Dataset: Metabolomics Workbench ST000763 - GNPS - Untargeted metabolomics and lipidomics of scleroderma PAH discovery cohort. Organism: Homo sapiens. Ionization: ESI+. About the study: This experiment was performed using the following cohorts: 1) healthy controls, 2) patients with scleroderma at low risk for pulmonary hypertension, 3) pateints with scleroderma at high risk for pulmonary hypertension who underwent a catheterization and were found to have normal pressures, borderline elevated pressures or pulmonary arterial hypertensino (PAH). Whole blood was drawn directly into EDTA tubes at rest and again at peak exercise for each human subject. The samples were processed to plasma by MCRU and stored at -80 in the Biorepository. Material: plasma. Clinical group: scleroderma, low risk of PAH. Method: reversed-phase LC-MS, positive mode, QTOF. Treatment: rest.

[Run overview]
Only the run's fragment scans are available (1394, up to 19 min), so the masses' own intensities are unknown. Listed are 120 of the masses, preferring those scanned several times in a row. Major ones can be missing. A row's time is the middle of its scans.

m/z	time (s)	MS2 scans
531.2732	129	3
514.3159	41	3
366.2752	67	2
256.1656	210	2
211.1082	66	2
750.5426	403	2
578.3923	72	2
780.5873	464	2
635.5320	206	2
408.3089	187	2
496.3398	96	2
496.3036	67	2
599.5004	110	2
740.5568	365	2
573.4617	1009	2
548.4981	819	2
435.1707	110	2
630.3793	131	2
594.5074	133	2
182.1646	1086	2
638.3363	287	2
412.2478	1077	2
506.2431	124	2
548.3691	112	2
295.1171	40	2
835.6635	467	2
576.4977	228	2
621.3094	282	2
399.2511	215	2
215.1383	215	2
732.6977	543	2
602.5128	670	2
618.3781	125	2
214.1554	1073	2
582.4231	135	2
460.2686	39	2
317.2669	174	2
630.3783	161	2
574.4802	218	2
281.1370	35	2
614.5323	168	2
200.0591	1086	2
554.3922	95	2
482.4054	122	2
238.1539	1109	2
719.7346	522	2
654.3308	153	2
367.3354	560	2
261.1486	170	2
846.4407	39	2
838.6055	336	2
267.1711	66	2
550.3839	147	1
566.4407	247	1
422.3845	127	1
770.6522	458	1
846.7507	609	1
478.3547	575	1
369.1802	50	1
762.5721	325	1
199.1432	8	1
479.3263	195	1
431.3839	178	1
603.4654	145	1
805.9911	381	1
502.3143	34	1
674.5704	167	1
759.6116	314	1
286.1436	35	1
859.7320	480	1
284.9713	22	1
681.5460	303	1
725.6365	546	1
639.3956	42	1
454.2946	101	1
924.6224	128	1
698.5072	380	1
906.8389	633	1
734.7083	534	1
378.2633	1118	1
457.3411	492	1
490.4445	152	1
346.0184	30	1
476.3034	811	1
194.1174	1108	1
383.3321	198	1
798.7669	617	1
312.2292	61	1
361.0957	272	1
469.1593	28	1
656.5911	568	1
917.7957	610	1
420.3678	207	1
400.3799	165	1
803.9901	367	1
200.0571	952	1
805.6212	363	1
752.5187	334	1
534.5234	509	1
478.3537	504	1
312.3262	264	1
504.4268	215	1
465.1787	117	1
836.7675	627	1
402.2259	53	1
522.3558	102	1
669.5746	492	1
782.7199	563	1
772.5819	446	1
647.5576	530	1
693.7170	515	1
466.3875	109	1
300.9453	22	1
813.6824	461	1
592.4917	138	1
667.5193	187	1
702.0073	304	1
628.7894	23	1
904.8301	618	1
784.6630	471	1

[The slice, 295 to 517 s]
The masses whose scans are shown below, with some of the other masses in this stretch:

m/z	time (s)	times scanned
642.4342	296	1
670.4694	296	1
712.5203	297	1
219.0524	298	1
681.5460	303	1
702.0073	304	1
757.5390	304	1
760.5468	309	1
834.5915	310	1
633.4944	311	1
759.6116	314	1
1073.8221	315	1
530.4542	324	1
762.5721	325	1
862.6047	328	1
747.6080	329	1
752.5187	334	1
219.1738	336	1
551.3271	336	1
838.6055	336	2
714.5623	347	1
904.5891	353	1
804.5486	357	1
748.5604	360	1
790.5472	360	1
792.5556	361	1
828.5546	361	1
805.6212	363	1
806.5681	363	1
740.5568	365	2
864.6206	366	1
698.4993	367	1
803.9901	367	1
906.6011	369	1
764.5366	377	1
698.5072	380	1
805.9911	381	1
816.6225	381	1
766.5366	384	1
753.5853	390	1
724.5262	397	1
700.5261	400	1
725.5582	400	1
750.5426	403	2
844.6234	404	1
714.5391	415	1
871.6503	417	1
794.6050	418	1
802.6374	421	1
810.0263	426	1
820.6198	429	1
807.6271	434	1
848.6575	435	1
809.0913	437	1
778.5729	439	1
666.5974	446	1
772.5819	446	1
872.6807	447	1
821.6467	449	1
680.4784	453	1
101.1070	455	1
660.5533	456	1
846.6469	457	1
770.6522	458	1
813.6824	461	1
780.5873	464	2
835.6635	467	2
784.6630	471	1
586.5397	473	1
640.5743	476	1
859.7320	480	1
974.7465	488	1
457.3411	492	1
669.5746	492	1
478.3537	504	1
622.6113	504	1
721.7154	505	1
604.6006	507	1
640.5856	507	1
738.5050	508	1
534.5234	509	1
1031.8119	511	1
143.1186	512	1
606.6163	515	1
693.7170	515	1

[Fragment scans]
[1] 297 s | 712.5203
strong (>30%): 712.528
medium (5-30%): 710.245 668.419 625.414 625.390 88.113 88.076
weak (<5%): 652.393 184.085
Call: Small ions: 88.113 C5H14N+, 88.076 C4H10NO+.

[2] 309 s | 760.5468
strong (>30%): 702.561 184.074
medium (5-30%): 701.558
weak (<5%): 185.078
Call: Best ion formula, uncertain: C41H79NO9P+.

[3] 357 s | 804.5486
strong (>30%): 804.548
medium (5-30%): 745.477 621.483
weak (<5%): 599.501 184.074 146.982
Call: Likely formula C44H80NO8P ([M+Na]+, ion C44H80NNaO8P+). Likely class: Glycerophospholipids.
Peaks:
146.982: C2H5NaO4P+
745.477: C41H71NaO8P+
804.548: C44H80NNaO8P+ (precursor)

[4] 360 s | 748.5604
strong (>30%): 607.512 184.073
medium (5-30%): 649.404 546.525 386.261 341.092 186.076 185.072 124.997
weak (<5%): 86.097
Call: Likely formula C44H80NO7P ([M+H-H2O]+, ion C44H79NO6P+).
Peaks:
86.097: C5H12N+
184.073: C5H15NO4P+
546.525: C36H68NO2+
607.512: C41H67O3+

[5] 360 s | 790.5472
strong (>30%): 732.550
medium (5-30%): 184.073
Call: Best ion formula, uncertain: C42H79NO10P+. The selected precursor is its M+2 isotope peak.

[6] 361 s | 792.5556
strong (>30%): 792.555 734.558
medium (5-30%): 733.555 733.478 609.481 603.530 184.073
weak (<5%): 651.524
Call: Best ion formula, uncertain: C45H79NO8P+.

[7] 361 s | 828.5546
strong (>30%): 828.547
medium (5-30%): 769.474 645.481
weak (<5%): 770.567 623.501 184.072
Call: Composition C46H80NNaO8P+; not identified further.

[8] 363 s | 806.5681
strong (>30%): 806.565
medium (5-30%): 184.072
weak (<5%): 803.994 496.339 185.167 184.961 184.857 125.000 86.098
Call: PC 38:6, C46H80NO8P, [M+H]+; phosphatidylcholine by its class-specific fragments.
Peaks:
125.000: C2H6O4P+
496.339: C24H51NO7P+
806.565: C46H81NO8P+ (precursor)

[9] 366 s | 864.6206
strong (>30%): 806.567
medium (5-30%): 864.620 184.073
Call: Best ion formula, uncertain: C46H88NO13+. The selected precursor is its M+2 isotope peak.

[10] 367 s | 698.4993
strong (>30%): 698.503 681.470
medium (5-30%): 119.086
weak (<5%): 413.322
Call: Best ion formula, uncertain: C42H68NO7+.
Ranked candidates for C42H64O7 [M+NH4]+:
CCCCCCCCCCCCCCCCCC(=O)OCC(O)C1OC(c2ccc(C)c(C)c2)OC2COC(c3ccc(C)c(C)c3)OC21 0.14
none of these 0.86
Peaks:
119.086: C9H11+
681.470: C42H65O7+
698.503: C42H68NO7+ (precursor)

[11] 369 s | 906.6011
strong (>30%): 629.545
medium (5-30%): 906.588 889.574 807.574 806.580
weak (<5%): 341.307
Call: A weak lead: PI 38:3, C47H85O13P, [M+NH4]+.
Peaks:
807.574: C43H84O11P+

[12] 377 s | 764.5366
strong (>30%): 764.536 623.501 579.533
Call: Unassigned.

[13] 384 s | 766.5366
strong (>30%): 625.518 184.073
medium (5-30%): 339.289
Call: Composition C43H77NO8P+; not identified further.

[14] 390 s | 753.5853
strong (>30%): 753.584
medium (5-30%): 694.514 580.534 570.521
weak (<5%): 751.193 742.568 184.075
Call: Likely formula C41H83N2O6P ([M+Na]+, ion C41H83N2NaO6P+).
Peaks:
184.075: C5H15NO4P+
570.521: C36H69NNaO2+
694.514: C38H74NNaO6P+
753.584: C41H83N2NaO6P+ (precursor)

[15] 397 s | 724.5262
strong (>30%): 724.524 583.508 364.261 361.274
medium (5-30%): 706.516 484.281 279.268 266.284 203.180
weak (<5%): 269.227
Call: A weak lead: PE O-36:5, C41H74NO7P, [M+H]+.
Peaks:
203.180: C15H23+
266.284: C18H36N+
269.227: C20H29+
279.268: C19H35O+
361.274: C23H37O3+
364.261: C18H39NO4P+
484.281: C25H43NO6P+
583.508: C39H67O3+
706.516: C41H73NO6P+
724.524: C41H75NO7P+ (precursor)

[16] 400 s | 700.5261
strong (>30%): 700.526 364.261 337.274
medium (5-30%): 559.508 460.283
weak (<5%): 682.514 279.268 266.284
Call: A weak lead: PE O-34:3, C39H74NO7P, [M+H]+.
Peaks:
266.284: C18H36N+
279.268: C19H35O+
337.274: C21H37O3+
364.261: C18H39NO4P+
460.283: C23H43NO6P+
559.508: C37H67O3+
682.514: C39H73NO6P+
700.526: C39H75NO7P+ (precursor)

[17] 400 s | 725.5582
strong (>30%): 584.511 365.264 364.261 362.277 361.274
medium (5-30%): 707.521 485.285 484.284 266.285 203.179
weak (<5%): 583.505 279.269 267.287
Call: Tentative formulas, best first: C41H78N2O6P+ 0.19.

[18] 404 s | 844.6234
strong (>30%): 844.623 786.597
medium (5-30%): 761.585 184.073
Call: Best ion formula, uncertain: C50H87NO7P+. This ion alone may not settle the call.
Peaks:
184.073: C5H15NO4P+
761.585: C46H82O6P+
786.597: C48H83O6P+•
844.623: C50H87NO7P+ (precursor)

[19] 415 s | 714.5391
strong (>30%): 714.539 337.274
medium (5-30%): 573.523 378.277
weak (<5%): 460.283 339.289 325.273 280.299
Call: Best ion formula, uncertain: C40H77NO7P+.
Peaks:
280.299: C19H38N+
325.273: C20H37O3+
337.274: C21H37O3+
339.289: C21H39O3+
378.277: C19H41NO4P+
460.283: C23H43NO6P+
573.523: C38H69O3+
714.539: C40H77NO7P+ (precursor)

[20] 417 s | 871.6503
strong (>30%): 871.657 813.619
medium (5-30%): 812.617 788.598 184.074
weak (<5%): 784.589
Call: Best ion formula, uncertain: C46H93N2NaO9P+. This ion alone may not settle the call.
Peaks:
784.589: C44H83NO8P+
871.657: C46H93N2NaO9P+ (precursor)

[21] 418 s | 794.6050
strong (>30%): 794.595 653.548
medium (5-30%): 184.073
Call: A weak lead: PC O-38:5, C46H84NO7P, [M+H]+.
Peaks:
184.073: C5H15NO4P+

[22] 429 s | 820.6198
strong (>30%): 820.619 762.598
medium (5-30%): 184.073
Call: Best ion formula, uncertain: C48H87NO7P+. This scan alone may not settle the call.

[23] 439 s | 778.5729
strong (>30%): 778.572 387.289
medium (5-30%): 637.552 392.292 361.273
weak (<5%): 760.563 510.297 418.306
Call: A weak lead: PE O-40:6, C45H80NO7P, [M+H]+.
Peaks:
361.273: C23H37O3+
387.289: C25H39O3+
392.292: C20H43NO4P+
418.306: C26H42O4+•
510.297: C27H45NO6P+
760.563: C45H79NO6P+
778.572: C45H81NO7P+ (precursor)

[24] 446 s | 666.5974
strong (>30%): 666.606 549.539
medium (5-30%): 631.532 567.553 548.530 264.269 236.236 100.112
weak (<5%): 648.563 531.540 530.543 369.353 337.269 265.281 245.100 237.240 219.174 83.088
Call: Best ion formula, uncertain: C41H80NO5+. This scan alone may not settle the call.
Peaks:
219.174: C15H23O+
236.236: C16H30N+
264.269: C18H34N+
548.530: C40H68+•
549.539: C40H69+
567.553: C40H71O+
666.606: C41H80NO5+ (precursor)

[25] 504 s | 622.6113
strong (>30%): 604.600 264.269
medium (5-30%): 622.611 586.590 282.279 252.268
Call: Cer 18:1;O2/22:0, C40H79NO3, [M+H]+; ceramide by its class-specific fragments.
Peaks:
252.268: C17H34N+
264.269: C18H34N+
282.279: C18H36NO+
586.590: C40H76NO+
604.600: C40H78NO2+
622.611: C40H80NO3+ (precursor)

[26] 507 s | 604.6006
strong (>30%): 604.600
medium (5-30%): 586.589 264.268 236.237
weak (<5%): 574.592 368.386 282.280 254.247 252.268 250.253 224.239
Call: Comes out with scan 25, and the two masses fit one molecule, C40H79NO3, as [M+H]+ there and [M+H-H2O]+ here. The ion is then C40H78NO2+.
Peaks:
224.239: C15H30N+
236.237: C16H30N+
250.253: C17H32N+
252.268: C17H34N+
254.247: C16H32NO+
264.268: C18H34N+
282.280: C18H36NO+
574.592: C39H76NO+
604.600: C40H78NO2+ (precursor)

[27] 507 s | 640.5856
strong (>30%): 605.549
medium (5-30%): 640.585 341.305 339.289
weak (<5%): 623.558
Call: Likely formula C39H74O5 ([M+NH4]+, ion C39H78NO5+). Likely class: Glycerolipids.
Peaks:
339.289: C21H39O3+
341.305: C21H41O3+
605.549: C39H73O4+
623.558: C39H75O5+
640.585: C39H78NO5+ (precursor)

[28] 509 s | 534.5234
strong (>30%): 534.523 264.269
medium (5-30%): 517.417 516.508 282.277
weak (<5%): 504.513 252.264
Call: Cer 18:1;O2/17:0, C35H69NO3, [M+H-H2O]+; ceramide by its class-specific fragments. Double-bond positions are not determined.
Peaks:
264.269: C18H34N+
504.513: C34H66NO+
534.523: C35H68NO2+ (precursor)

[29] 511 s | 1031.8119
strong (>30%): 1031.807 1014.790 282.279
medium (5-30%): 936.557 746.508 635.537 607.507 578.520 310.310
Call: Best ion formula, uncertain: C61H112N2O8P+. This ion alone may not settle the call.
Peaks:
282.279: C18H36NO+
310.310: C20H40NO+
1014.790: C61H109NO8P+
1031.807: C61H112N2O8P+ (precursor)

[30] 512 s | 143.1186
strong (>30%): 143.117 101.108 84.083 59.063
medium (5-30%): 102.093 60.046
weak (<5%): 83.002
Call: Neutral losses: C2H2O to 101.108. Small ions: 101.108 C5H13N2+.

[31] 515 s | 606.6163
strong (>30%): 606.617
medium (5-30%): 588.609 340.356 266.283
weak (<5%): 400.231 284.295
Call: Composition C40H80NO2+; not identified further. Likely class: Sphingolipids.
Peaks:
266.283: C18H36N+
284.295: C18H38NO+
340.356: C22H46NO+
588.609: C40H78NO+
606.617: C40H80NO2+ (precursor)

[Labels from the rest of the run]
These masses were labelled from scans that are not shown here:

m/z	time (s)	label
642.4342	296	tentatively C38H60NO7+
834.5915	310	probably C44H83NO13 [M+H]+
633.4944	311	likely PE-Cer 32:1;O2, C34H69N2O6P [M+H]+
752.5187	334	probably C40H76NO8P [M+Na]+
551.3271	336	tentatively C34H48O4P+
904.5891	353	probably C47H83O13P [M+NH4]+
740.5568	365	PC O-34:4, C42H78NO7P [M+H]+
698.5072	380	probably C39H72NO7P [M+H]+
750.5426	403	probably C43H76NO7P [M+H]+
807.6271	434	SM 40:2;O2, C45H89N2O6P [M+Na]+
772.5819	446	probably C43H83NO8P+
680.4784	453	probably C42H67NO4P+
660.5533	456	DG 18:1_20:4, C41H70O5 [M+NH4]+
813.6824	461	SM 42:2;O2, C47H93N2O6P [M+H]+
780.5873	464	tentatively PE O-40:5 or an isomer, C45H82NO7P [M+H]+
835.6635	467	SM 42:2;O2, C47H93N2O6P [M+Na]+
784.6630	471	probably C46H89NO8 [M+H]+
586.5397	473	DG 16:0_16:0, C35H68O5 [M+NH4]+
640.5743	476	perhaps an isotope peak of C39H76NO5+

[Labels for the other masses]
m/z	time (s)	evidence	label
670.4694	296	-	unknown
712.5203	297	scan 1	unknown
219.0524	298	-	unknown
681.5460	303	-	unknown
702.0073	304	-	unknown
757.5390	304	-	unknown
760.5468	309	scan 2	tentatively C41H79NO9P+
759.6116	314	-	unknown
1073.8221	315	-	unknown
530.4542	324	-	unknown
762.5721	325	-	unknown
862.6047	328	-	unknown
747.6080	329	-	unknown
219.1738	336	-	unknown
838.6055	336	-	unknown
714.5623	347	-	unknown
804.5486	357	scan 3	probably C44H80NO8P [M+Na]+
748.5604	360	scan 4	probably C44H80NO7P [M+H-H2O]+
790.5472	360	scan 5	perhaps an isotope peak of C42H79NO10P+
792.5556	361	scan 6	tentatively C45H79NO8P+
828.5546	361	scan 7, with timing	probably [M+Na]+ of the molecule that gives 806.5681 (PC 38:6)
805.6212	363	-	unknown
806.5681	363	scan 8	PC 38:6, C46H80NO8P [M+H]+
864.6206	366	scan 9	perhaps an isotope peak of C46H88NO13+
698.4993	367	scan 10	tentatively C42H68NO7+
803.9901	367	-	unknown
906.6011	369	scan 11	tentatively PI 38:3, C47H85O13P [M+NH4]+
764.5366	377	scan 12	unknown
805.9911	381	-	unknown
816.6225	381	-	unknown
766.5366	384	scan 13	probably C43H77NO8P+
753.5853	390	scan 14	probably C41H83N2O6P [M+Na]+
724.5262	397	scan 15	tentatively PE O-36:5, C41H74NO7P [M+H]+
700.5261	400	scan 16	tentatively PE O-34:3, C39H74NO7P [M+H]+
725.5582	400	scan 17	unknown
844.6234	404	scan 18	tentatively C50H87NO7P+
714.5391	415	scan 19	tentatively C40H77NO7P+
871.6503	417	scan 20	tentatively C46H93N2NaO9P+
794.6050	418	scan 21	tentatively PC O-38:5, C46H84NO7P [M+H]+
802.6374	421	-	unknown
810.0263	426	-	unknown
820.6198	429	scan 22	tentatively C48H87NO7P+
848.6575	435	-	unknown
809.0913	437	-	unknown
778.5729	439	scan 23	tentatively PE O-40:6, C45H80NO7P [M+H]+
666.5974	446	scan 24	tentatively C41H80NO5+
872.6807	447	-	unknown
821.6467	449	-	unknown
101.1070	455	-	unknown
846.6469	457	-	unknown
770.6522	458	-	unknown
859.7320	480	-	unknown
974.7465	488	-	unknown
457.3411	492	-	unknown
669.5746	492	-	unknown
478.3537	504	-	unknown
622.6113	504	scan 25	Cer 18:1;O2/22:0, C40H79NO3 [M+H]+
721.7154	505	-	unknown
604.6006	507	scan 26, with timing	probably [M+H-H2O]+ of the molecule that gives 622.6113 (Cer 18:1;O2/22:0)
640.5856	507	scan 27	probably C39H74O5 [M+NH4]+
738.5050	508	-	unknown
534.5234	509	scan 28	Cer 18:1;O2/17:0, C35H69NO3 [M+H-H2O]+
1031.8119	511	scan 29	tentatively C61H112N2O8P+
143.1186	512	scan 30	unknown
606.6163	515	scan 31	C40H80NO2+
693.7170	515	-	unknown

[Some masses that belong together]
- At 363 s, 2 masses probably come from one molecule, PC 38:6 (C46H80NO8P): 806.5681 [M+H]+ and 828.5546 [M+Na]+.
- At 504 s, 2 masses probably come from one molecule, Cer 18:1;O2/22:0 (C40H79NO3): 622.6113 [M+H]+ and 604.6006 [M+H-H2O]+.